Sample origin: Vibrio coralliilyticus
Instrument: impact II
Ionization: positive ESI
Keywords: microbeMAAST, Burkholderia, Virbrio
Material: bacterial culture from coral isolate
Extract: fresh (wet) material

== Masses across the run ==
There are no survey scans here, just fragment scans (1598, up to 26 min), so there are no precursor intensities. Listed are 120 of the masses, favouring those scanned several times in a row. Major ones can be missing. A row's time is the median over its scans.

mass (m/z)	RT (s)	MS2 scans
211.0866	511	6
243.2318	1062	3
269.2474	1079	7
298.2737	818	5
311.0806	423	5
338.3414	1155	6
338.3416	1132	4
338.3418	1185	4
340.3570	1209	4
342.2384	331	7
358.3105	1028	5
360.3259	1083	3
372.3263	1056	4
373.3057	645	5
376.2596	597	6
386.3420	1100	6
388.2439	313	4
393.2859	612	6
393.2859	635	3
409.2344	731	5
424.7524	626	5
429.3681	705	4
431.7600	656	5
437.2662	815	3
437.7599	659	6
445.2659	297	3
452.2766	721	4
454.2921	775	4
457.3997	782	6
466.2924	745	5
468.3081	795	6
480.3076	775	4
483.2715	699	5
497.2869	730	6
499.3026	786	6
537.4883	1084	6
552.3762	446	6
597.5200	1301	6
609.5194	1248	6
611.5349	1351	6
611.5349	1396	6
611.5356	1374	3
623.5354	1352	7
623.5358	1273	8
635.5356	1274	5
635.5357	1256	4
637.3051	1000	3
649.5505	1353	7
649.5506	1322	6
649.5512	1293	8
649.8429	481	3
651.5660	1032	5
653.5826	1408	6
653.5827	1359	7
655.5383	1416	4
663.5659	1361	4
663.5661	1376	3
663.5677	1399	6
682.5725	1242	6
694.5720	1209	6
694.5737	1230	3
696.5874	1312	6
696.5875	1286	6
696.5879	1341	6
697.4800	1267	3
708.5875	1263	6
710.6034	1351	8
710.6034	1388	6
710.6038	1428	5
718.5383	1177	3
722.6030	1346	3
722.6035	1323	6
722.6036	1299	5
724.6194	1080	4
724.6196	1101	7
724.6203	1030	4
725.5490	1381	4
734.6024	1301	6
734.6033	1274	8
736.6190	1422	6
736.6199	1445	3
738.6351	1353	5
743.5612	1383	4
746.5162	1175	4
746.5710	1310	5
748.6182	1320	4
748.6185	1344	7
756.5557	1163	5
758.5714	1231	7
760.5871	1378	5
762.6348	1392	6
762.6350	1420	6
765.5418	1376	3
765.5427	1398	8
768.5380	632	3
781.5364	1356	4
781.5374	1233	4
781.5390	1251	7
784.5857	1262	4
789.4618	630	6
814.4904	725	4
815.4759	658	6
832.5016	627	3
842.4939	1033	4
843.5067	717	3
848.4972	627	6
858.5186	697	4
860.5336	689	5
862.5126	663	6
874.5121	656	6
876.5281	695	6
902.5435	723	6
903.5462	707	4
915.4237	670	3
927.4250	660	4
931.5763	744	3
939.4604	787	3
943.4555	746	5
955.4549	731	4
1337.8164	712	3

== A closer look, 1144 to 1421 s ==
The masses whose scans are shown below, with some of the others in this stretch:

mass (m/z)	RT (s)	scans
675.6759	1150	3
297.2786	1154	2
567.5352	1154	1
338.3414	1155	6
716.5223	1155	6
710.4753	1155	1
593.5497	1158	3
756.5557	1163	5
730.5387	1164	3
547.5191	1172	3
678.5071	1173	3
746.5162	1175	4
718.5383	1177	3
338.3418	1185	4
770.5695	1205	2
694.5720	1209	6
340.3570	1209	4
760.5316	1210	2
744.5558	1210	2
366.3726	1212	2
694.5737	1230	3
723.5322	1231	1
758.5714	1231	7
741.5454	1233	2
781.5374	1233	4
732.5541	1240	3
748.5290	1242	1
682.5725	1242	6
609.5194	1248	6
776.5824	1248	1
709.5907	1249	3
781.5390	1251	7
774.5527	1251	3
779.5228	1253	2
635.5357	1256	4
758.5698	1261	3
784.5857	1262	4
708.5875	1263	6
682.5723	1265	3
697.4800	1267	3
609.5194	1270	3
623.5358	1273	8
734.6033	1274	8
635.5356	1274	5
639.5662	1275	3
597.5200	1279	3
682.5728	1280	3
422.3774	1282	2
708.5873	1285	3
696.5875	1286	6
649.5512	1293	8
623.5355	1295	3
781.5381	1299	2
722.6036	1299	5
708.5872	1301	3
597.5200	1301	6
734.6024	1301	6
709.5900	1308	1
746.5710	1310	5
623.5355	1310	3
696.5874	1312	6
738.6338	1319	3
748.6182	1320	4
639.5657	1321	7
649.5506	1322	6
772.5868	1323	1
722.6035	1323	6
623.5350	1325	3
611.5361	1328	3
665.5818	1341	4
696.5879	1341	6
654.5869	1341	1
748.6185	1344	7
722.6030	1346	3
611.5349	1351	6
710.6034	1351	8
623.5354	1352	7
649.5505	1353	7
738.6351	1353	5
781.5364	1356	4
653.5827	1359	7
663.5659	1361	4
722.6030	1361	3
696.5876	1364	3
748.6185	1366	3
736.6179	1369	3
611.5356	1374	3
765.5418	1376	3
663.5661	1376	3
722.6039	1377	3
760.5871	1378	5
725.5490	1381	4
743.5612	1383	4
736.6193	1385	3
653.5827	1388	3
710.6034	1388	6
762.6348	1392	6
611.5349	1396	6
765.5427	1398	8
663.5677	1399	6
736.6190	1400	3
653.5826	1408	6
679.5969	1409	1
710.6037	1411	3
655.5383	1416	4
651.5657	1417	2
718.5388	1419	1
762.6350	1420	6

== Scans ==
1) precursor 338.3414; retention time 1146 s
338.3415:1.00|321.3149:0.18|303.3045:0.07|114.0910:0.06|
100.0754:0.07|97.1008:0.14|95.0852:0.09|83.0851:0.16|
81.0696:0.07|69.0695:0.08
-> Peaks explained: 321.3149 C22H41O+, 97.1008 C7H13+, 83.0851 C6H11+. Composition C22H44NO+; not identified further. Confidence 1.00. Likely class: Fatty Acyls. May be an in-source fragment.

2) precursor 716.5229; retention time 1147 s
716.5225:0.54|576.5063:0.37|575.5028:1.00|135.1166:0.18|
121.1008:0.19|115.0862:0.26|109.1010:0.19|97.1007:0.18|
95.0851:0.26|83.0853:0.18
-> Peaks explained: 575.5028 C37H67O4+, 95.0851 C7H11+. Level 3: PE 34:2 | C39H74NO8P | [M+H]+.

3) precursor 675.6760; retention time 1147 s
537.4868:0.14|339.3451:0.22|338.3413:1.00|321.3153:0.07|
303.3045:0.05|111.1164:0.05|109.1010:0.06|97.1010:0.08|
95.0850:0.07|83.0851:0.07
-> Composition C44H87N2O2+; not identified further. Confidence 0.99. Likely class: Fatty Acyls.

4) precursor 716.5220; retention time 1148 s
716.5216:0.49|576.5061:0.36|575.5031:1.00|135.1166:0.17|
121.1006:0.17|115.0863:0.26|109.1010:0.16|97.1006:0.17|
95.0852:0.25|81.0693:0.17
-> Assigned product ions: 575.5031 C37H67O4+, 135.1166 C10H15+, 95.0852 C7H11+. [M+H]+ of PE 34:2, C39H74NO8P (rule-based lipid annotation). Sum composition; the individual chains are not resolved.

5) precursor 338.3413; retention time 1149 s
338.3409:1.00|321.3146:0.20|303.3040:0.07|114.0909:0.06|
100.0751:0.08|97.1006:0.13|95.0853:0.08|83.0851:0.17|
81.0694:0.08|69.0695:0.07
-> Assigned product ions: 321.3146 C22H41O+, 83.0851 C6H11+. Composition C22H44NO+; not identified further. Confidence 1.00. Likely class: Fatty Acyls. May be an in-source fragment.

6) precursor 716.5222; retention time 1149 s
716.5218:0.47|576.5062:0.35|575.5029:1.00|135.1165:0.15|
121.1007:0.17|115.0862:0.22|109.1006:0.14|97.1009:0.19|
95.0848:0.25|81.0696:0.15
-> phosphatidylethanolamine; PE 34:2; C39H74NO8P; [M+H]+.

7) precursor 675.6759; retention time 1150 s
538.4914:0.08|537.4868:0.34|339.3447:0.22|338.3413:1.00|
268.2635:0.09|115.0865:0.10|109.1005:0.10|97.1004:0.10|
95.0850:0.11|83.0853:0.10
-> Fragment formulas: 338.3413 C22H44NO+, 97.1004 C7H13+, 95.0850 C7H11+. Composition C44H87N2O2+; not identified further. Confidence 0.99. Likely class: Fatty Acyls.

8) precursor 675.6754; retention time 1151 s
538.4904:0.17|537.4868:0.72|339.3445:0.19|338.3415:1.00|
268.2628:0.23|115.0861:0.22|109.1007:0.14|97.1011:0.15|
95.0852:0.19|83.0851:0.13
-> Fragment formulas: 338.3415 C22H44NO+, 268.2628 C17H34NO+. Composition C44H87N2O2+; not identified further. Confidence 0.97.

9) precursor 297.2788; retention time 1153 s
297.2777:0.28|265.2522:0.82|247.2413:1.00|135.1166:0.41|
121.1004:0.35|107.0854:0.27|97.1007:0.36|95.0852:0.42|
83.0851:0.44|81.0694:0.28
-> Fragment formulas: 265.2522 C18H33O+, 247.2413 C18H31+, 135.1166 C10H15+, 97.1007 C7H13+, 95.0852 C7H11+, 83.0851 C6H11+. Composition C19H37O2+; not identified further. Confidence 1.00. Likely class: Fatty Acyls.

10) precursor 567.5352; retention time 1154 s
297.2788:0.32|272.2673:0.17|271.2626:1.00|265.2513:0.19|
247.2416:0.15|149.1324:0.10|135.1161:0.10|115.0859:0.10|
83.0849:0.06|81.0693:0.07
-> Composition C36H71O4+; not identified further. Confidence 0.97. Likely class: Fatty Acyls.

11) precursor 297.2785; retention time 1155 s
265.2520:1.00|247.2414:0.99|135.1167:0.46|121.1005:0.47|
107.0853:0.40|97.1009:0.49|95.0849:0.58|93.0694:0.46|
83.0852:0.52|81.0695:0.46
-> Peaks explained: 265.2520 C18H33O+, 247.2414 C18H31+. Composition C19H37O2+; not identified further. Confidence 1.00. Likely class: Fatty Acyls.

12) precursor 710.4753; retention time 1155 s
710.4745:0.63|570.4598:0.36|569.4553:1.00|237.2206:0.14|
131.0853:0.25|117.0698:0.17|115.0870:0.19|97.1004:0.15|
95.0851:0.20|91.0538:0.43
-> Peaks explained: 131.0853 C10H11+, 91.0538 C7H7+. Fragments are those of a phosphatidylethanolamine. Mass fits PE 34:5, C39H68NO8P, as [M+H]+.

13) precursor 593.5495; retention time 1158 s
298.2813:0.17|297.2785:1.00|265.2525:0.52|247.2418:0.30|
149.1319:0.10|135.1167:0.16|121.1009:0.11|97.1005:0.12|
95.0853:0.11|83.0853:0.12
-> Peaks explained: 297.2785 C19H37O2+, 265.2525 C18H33O+, 247.2418 C18H31+, 135.1167 C10H15+. Composition C38H73O4+; not identified further. Confidence 0.98. Likely class: Fatty Acyls.

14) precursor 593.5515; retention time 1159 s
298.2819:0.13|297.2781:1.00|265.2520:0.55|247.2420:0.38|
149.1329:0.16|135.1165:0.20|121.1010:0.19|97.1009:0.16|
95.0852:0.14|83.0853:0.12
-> Fragments: 297.2781 C19H37O2+, 265.2520 C18H33O+, 247.2420 C18H31+. Composition C38H73O4+; not identified further. Confidence 0.98. Likely class: Fatty Acyls.

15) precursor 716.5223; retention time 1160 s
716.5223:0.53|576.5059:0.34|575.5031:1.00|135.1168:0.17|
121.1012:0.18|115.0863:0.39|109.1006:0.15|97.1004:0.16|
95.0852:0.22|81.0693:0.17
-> Peaks explained: 575.5031 C37H67O4+, 121.1012 C9H13+, 95.0852 C7H11+. [M+H]+ of PE 34:2, C39H74NO8P (rule-based lipid annotation).

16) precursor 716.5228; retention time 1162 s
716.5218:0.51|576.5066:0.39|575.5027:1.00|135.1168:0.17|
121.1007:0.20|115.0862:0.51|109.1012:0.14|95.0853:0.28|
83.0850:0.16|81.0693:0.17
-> Assigned product ions: 575.5027 C37H67O4+, 135.1168 C10H15+, 121.1007 C9H13+, 95.0853 C7H11+, 83.0850 C6H11+, 81.0693 C6H9+. Level 3: PE 34:2 | C39H74NO8P | [M+H]+.

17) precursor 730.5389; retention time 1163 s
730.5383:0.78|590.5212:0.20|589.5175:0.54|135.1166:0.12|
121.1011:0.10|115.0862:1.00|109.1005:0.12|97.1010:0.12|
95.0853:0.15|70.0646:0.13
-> Peaks explained: 589.5175 C38H69O4+, 95.0853 C7H11+, 70.0646 C4H8N+. Level 3: PE 35:2 | C40H76NO8P | [M+H]+.

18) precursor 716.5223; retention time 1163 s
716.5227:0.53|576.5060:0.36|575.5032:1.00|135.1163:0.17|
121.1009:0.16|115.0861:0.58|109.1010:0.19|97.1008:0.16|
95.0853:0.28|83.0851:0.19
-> Fragments: 575.5032 C37H67O4+, 135.1163 C10H15+, 109.1010 C8H13+, 97.1008 C7H13+, 95.0853 C7H11+, 83.0851 C6H11+. phosphatidylethanolamine; PE 34:2; C39H74NO8P; [M+H]+.

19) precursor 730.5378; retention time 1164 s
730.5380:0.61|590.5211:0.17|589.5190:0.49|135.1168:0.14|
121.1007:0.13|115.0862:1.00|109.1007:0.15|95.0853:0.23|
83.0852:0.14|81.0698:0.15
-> Fragments: 589.5190 C38H69O4+, 135.1168 C10H15+, 109.1007 C8H13+, 95.0853 C7H11+, 83.0852 C6H11+, 81.0698 C6H9+. Level 3: PE 35:2 | C40H76NO8P | [M+H]+.

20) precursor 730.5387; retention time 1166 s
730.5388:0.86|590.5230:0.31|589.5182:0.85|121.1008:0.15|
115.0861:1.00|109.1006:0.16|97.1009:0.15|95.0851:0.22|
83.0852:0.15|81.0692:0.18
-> Assigned ions: 589.5182 C38H69O4+, 95.0851 C7H11+, 81.0692 C6H9+. [M+H]+ of PE 35:2, C40H76NO8P (rule-based lipid annotation).

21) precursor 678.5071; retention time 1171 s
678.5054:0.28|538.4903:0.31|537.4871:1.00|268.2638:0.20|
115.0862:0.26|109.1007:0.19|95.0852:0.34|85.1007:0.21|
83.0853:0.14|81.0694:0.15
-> Assigned ions: 537.4871 C34H65O4+, 268.2638 C17H34NO+, 109.1007 C8H13+, 95.0852 C7H11+, 85.1007 C6H13+, 81.0694 C6H9+. [M+H]+ of PE 31:0, C36H72NO8P (rule-based lipid annotation).

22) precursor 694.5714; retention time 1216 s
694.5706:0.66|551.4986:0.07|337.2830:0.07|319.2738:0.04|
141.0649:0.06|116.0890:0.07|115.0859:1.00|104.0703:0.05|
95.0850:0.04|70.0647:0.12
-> Fragments with one fitting formula: 141.0649 C6H9N2O2+, 115.0859 C5H11N2O+, 104.0703 C4H10NO2+, 70.0647 C4H8N+. No confident formula. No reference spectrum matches.

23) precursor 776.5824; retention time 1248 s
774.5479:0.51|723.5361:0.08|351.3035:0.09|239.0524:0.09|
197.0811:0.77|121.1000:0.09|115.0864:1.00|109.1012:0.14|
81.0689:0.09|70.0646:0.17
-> Fragments with one fitting formula: 121.1000 C9H13+, 115.0864 C5H11N2O+, 109.1012 C8H13+, 81.0689 C6H9+, 70.0646 C4H8N+. No confident formula. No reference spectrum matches.

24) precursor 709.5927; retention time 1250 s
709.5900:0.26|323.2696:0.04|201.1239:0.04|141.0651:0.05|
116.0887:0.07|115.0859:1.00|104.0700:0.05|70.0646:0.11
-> Fragments with one fitting formula: 141.0651 C6H9N2O2+, 115.0859 C5H11N2O+, 70.0646 C4H8N+. No confident formula. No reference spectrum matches.

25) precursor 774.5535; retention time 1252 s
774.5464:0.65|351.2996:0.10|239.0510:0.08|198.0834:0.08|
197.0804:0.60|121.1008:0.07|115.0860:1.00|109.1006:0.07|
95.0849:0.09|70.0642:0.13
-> Fragments with one fitting formula: 121.1008 C9H13+, 115.0860 C5H11N2O+, 109.1006 C8H13+, 95.0849 C7H11+, 70.0642 C4H8N+. No confident formula. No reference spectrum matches.

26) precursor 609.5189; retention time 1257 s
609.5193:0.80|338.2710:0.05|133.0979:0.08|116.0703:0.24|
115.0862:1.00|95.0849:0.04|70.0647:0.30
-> Assigned ions: 116.0703 C5H10NO2+, 115.0862 C5H11N2O+, 95.0849 C7H11+, 70.0647 C4H8N+. Ion C36H69N2O5+, likely [M+H]+ of C36H68N2O5; structure open. Confidence 1.00. Likely class: Carboxylic acids and derivatives.
Possible structures for C36H68N2O5 [M+H]+ (probability):
  CCCCCCC=CCCCCCCCC(=O)OC(CCCCCCC)CCCCCCC(=O)NC(CCCN)C(=O)O, p=15%
  CCCCCC=CCCCCCCCC(=O)OC(CCCCCCCC)CCCCCCC(=O)NC(CCCN)C(=O)O, p=4%
  CCCCCCC=CCCCCCCCC(=O)OC(CCCCCCCCCCCC)CC(=O)NC(CCCN)C(=O)O (in silico), p=4%
  CCCCCCC=CCCCCCCCC(=O)OC(CCCCCCCC)CCCCCC(=O)NC(CCCN)C(=O)O (in silico), p=3%
  other, p=74%

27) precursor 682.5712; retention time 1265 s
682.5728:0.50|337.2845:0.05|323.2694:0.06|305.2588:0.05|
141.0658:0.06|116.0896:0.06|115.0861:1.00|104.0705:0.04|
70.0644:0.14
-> Fragments with one fitting formula: 115.0861 C5H11N2O+, 70.0644 C4H8N+. No confident formula. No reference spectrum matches.

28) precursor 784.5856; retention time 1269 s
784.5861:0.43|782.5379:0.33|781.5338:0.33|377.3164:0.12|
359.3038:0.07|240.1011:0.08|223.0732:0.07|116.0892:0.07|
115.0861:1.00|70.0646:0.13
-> Fragments with one fitting formula: 115.0861 C5H11N2O+, 70.0646 C4H8N+. No confident formula. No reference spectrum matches.

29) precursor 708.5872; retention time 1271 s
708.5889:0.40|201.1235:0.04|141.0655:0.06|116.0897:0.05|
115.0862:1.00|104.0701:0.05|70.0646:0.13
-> Fragments with one fitting formula: 141.0655 C6H9N2O2+, 115.0862 C5H11N2O+, 70.0646 C4H8N+. Formula candidates: C41H78N3O6+, score 0.35. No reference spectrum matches.

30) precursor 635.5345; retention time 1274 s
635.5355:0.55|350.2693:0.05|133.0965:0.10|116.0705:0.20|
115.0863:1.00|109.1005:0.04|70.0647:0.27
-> Assigned ions: 350.2693 C21H36NO3+, 133.0965 C5H13N2O2+, 116.0705 C5H10NO2+, 115.0863 C5H11N2O+, 109.1005 C8H13+, 70.0647 C4H8N+. Best ion formula, uncertain: C38H71N2O5+. Confidence 0.69.
Possible structures for C38H70N2O5 [M+H]+ (probability):
  CCCCCC=CCC=CCCCCCCCCCCCC(=O)OC(CCCC)CCCCCC(=O)NC(CCCN)C(=O)O, p=6%
  CCCCCCC=CCC=CCCCCCCCC(=O)OC(CCCCCC)CCCCCCC(=O)NC(CCCN)C(=O)O, p=4%
  CCCCCC=CCC=CCCCCCCCCCC(=O)OC(CCCCCC)CCCCCC(=O)NC(CCCN)C(=O)O, p=4%
  CCCCCCC=CCC=CCCCCCCCCCC(=O)OC(CCCCC)CCCCCC(=O)NC(CCCN)C(=O)O, p=4%
  other, p=82%

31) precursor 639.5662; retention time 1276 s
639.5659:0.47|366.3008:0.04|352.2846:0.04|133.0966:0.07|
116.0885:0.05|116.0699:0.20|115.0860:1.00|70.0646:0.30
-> Assigned ions: 116.0699 C5H10NO2+, 115.0860 C5H11N2O+, 70.0646 C4H8N+. Ion C38H75N2O5+, likely [M+H]+ of C38H74N2O5; structure open. Confidence 0.99. Likely class: Carboxylic acids and derivatives.
Possible structures for C38H74N2O5 [M+H]+ (probability):
  CCCCCCCCCCCCCCCCC(=O)OC(CCCCCCCCCCCCC)CC(=O)NC(CCCN)C(=O)O (in silico), p=8%
  CCCCCCCCCCCCCCCCC(=O)OC(CCCCCCCC)CCCCCCC(=O)NC(CCCN)C(=O)O, p=3%
  CC(C)CCCCCCCCCCCCCC(=O)OC(CCCCCCCCCCC(C)C)CC(=O)NC(CCCN)C(=O)O (in silico), p=3%
  other, p=86%

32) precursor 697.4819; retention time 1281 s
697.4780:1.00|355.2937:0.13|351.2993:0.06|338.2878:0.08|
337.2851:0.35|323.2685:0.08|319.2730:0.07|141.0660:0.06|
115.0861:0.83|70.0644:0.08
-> Fragments with one fitting formula: 115.0861 C5H11N2O+, 70.0644 C4H8N+. No confident formula. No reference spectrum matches.

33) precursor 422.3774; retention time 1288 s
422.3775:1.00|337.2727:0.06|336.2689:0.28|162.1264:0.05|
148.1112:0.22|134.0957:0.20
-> Fragments: 336.2689 C24H34N+, 148.1112 C10H14N+. Ion C30H48N+, likely [M+H]+ of C30H47N; structure open. Confidence 0.72. Likely class: Benzene and substituted derivatives.

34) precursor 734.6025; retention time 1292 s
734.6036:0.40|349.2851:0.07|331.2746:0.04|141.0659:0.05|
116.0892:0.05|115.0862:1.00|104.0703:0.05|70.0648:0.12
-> Fragments with one fitting formula: 115.0862 C5H11N2O+, 70.0648 C4H8N+. No confident formula. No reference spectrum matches.

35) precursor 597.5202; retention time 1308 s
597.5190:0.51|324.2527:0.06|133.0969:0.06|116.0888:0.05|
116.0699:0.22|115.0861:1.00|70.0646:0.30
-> Fragment formulas: 324.2527 C19H34NO3+, 133.0969 C5H13N2O2+, 116.0699 C5H10NO2+, 115.0861 C5H11N2O+, 70.0646 C4H8N+. Ion C35H69N2O5+, likely [M+H]+ of C35H68N2O5; structure open. Confidence 1.00. Likely class: Carboxylic acids and derivatives.
Possible structures for C35H68N2O5 [M+H]+ (probability):
  CCCCCCCCCCCCCCCC(=O)OC(CCCCCCCCCCC)CC(=O)NC(CCCN)C(=O)O (in silico), p=17%
  CCCCCCCCCCCCCCCC(=O)OC(CCCCCC)CCCCCCC(=O)NC(CCCN)C(=O)O, p=13%
  other, p=70%

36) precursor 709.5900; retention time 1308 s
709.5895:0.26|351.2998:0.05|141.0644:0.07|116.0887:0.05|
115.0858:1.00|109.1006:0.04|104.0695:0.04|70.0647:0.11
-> Fragments with one fitting formula: 115.0858 C5H11N2O+, 70.0647 C4H8N+. No confident formula. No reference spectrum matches.

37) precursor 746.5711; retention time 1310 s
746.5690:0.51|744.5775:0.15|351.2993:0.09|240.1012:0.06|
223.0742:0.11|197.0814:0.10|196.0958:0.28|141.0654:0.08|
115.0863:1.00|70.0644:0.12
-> Fragments with one fitting formula: 141.0654 C6H9N2O2+, 115.0863 C5H11N2O+, 70.0644 C4H8N+. No confident formula. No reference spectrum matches.

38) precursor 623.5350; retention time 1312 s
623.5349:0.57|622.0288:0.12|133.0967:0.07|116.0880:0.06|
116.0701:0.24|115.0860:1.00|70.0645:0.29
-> Fragments: 133.0967 C5H13N2O2+, 116.0701 C5H10NO2+, 115.0860 C5H11N2O+, 70.0645 C4H8N+. Ion C37H71N2O5+, likely [M+H]+ of C37H70N2O5; structure open. Confidence 0.98. Likely class: Carboxylic acids and derivatives.
Possible structures for C37H70N2O5 [M+H]+ (probability):
  CCCCCCC=CCCCCCCCC(=O)OC(CCCCCCCCCCCCC)CC(=O)NC(CCCN)C(=O)O (in silico), p=12%
  CCCCCCC=CCCCCCCCC(=O)OC(CCCCCCCC)CCCCCCC(=O)NC(CCCN)C(=O)O, p=10%
  CCCCCCC=CCCCCCCCC(=O)OC(CCCCCCC)CCCCCCCC(=O)NC(CCCN)C(=O)O (in silico), p=3%
  other, p=75%

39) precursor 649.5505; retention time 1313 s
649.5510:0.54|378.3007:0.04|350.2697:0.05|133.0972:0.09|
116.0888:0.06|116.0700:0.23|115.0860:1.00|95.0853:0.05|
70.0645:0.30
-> Assigned product ions: 350.2697 C21H36NO3+, 133.0972 C5H13N2O2+, 116.0700 C5H10NO2+, 115.0860 C5H11N2O+, 95.0853 C7H11+, 70.0645 C4H8N+. Tentatively CCCCCCC=CCCCCCCCC(=O)OC(C=CCCCCCCCC)CCCCCCC(=O)NC(CCCN)C(=O)O or a related isomer (C39H72N2O5, [M+H]+). Confidence 0.52. Likely class: Carboxylic acids and derivatives.
Possible structures for C39H72N2O5 [M+H]+ (probability):
  CCCCCCC=CCCCCCCCC(=O)OC(C=CCCCCCCCC)CCCCCCC(=O)NC(CCCN)C(=O)O, p=28%
  other, p=72%

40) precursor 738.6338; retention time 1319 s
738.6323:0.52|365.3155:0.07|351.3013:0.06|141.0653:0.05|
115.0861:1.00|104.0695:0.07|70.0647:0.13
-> Fragments with one fitting formula: 115.0861 C5H11N2O+, 104.0695 C4H10NO2+, 70.0647 C4H8N+. No confident formula. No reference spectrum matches.

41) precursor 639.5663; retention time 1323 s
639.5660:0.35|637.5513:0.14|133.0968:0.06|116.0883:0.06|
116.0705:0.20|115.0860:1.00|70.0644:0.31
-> Fragment formulas: 133.0968 C5H13N2O2+, 116.0705 C5H10NO2+, 115.0860 C5H11N2O+, 70.0644 C4H8N+. Ion C38H75N2O5+, likely [M+H]+ of C38H74N2O5; structure open. Confidence 0.99. Likely class: Carboxylic acids and derivatives.
Possible structures for C38H74N2O5 [M+H]+ (probability):
  CCCCCCCCCCCCCCCCC(=O)OC(CCCCCCCCCCCCC)CC(=O)NC(CCCN)C(=O)O (in silico), p=8%
  CCCCCCCCCCCCCCCCC(=O)OC(CCCCCCCC)CCCCCCC(=O)NC(CCCN)C(=O)O, p=3%
  CC(C)CCCCCCCCCCCCCC(=O)OC(CCCCCCCCCCC(C)C)CC(=O)NC(CCCN)C(=O)O (in silico), p=3%
  other, p=86%

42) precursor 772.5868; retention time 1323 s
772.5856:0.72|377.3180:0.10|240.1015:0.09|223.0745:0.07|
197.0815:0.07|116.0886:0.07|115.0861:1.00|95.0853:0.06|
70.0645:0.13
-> Fragments with one fitting formula: 115.0861 C5H11N2O+, 95.0853 C7H11+, 70.0645 C4H8N+. No confident formula. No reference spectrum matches.

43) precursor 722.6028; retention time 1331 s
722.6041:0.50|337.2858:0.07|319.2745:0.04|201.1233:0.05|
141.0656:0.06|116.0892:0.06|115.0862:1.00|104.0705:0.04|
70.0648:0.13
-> Fragments with one fitting formula: 115.0862 C5H11N2O+, 70.0648 C4H8N+. No confident formula. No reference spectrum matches.

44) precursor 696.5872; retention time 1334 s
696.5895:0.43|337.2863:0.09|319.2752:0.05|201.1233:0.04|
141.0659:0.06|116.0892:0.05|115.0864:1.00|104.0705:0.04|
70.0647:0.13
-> Peaks explained: 115.0864 C5H11N2O+, 70.0647 C4H8N+. Best ion formula, uncertain: C40H78N3O6+. Confidence 0.64.

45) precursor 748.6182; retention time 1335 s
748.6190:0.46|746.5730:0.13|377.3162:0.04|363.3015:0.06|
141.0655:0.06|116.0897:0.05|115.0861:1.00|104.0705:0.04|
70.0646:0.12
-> Fragments with one fitting formula: 141.0655 C6H9N2O2+, 115.0861 C5H11N2O+, 70.0646 C4H8N+. No confident formula. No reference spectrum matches.

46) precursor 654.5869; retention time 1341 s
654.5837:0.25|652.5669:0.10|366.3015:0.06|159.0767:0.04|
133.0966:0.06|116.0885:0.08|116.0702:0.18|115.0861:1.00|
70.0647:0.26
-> Best ion formula, uncertain: C39H77N2O5+. The selected precursor is its M+1 isotope peak. Confidence 0.60.

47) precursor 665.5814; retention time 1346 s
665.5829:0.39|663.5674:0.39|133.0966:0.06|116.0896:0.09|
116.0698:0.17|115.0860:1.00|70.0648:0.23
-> Fragment formulas: 133.0966 C5H13N2O2+, 116.0698 C5H10NO2+, 115.0860 C5H11N2O+, 70.0648 C4H8N+. Tentatively CCCCCCCCCC=CCCCCCCCCCC(=O)OC(CCCCCC)CCCCCCC(=O)NC(CCCN)C(=O)O or a related isomer (C40H76N2O5, [M+H]+). Confidence 0.52. Likely class: Carboxylic acids and derivatives.

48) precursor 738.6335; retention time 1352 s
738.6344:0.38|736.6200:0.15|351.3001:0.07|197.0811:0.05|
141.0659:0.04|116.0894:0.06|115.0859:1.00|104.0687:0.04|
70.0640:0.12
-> Fragments with one fitting formula: 115.0859 C5H11N2O+, 70.0640 C4H8N+. No confident formula. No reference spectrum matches.

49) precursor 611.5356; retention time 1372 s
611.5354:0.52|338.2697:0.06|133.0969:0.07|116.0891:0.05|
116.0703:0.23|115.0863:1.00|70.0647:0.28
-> Peaks explained: 133.0969 C5H13N2O2+, 116.0703 C5H10NO2+, 115.0863 C5H11N2O+, 70.0647 C4H8N+. Ion C36H71N2O5+, likely [M+H]+ of C36H70N2O5; structure open. Confidence 1.00. Likely class: Carboxylic acids and derivatives.
Possible structures for C36H70N2O5 [M+H]+ (probability):
  CCCCCCCCCCCCCCCC(=O)OC(CCCCCCC)CCCCCCC(=O)NC(CCCN)C(=O)O, p=9%
  CCCCCCCCCCCCCCCC(=O)OC(CCCCCCCCCCCC)CC(=O)NC(CCCN)C(=O)O (in silico), p=6%
  other, p=85%

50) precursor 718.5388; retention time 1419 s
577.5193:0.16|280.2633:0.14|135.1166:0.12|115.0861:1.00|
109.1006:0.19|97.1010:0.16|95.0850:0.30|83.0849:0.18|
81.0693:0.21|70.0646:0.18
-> Precursor loses C2H8NO4P to 577.5193. Fragment formulas: 109.1006 C8H13+, 95.0850 C7H11+, 83.0849 C6H11+, 81.0693 C6H9+. Composition C39H77NO8P+; not identified further. Confidence 0.97. Likely class: Glycerophospholipids.

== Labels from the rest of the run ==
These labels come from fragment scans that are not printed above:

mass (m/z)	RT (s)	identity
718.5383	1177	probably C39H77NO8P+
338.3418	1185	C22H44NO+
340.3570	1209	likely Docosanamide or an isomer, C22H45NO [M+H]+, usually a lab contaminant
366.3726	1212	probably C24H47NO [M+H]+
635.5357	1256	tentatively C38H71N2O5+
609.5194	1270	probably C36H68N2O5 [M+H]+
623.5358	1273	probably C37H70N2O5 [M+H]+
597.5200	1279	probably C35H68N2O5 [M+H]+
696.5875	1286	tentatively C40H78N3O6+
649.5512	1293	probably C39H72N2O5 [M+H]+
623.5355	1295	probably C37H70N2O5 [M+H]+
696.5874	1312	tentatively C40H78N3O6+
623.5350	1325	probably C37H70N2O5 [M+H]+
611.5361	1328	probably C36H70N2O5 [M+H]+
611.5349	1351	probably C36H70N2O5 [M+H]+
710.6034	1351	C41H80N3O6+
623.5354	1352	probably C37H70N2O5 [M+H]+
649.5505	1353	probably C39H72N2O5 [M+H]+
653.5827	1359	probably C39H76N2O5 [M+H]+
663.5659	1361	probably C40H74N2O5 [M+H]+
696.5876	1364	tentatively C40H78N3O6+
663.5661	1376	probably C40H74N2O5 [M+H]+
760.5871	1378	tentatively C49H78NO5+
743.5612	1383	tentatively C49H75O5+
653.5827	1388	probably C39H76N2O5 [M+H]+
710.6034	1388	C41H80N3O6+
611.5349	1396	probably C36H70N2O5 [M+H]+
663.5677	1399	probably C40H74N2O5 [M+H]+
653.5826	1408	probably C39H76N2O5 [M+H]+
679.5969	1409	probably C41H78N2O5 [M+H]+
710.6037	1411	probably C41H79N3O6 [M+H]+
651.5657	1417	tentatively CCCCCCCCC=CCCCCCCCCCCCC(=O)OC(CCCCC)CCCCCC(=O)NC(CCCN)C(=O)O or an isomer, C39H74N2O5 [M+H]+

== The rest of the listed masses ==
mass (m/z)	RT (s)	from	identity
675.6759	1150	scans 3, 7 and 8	C44H87N2O2+
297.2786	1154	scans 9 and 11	C19H37O2+
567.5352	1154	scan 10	C36H71O4+
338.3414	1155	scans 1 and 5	C22H44NO+
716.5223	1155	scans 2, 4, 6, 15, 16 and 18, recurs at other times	PE 34:2, C39H74NO8P [M+H]+ (perhaps background, or a peak's tail)
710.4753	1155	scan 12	PE 34:5, C39H68NO8P [M+H]+
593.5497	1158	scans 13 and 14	C38H73O4+
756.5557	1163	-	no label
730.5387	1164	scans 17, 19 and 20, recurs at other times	PE 35:2, C40H76NO8P [M+H]+ (perhaps background, or a peak's tail)
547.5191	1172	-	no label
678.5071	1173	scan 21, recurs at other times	PE 31:0, C36H72NO8P [M+H]+ (perhaps background, or a peak's tail)
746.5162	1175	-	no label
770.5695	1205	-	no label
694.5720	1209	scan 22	no label
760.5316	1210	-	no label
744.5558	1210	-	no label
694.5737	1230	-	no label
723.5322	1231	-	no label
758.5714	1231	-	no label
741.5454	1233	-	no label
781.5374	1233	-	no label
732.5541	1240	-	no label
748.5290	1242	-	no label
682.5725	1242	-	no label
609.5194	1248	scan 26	probably C36H68N2O5 [M+H]+
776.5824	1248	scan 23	no label
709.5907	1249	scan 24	no label
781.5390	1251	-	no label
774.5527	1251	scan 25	no label
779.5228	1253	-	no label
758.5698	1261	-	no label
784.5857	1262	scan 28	no label
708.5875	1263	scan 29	no label
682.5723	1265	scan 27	no label
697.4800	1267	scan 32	no label
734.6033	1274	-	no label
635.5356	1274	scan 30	tentatively C38H71N2O5+
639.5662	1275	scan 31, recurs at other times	probably C38H74N2O5 [M+H]+ (perhaps background, or a peak's tail)
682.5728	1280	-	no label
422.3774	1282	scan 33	probably C30H47N [M+H]+
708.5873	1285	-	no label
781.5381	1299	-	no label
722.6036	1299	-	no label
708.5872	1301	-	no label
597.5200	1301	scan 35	probably C35H68N2O5 [M+H]+
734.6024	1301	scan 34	no label
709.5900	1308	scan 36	no label
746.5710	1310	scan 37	no label
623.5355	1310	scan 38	probably C37H70N2O5 [M+H]+
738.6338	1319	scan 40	no label
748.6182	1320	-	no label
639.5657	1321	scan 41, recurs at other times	probably C38H74N2O5 [M+H]+ (perhaps background, or a peak's tail)
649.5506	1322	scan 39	tentatively CCCCCCC=CCCCCCCCC(=O)OC(C=CCCCCCCCC)CCCCCCC(=O)NC(CCCN)C(=O)O or an isomer, C39H72N2O5 [M+H]+
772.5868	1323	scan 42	no label
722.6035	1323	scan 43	no label
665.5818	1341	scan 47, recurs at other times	tentatively CCCCCCCCCC=CCCCCCCCCCC(=O)OC(CCCCCC)CCCCCCC(=O)NC(CCCN)C(=O)O or an isomer, C40H76N2O5 [M+H]+ (perhaps background, or a peak's tail)
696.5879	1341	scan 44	tentatively C40H78N3O6+
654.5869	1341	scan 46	perhaps an isotope peak of C39H77N2O5+
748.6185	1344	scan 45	no label
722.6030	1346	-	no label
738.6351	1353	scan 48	no label
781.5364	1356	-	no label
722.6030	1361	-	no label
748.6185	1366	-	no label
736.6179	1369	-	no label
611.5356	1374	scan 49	probably C36H70N2O5 [M+H]+
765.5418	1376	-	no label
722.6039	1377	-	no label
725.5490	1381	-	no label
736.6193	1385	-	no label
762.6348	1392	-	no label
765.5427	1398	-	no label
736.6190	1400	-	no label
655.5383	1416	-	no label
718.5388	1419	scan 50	C39H77NO8P+
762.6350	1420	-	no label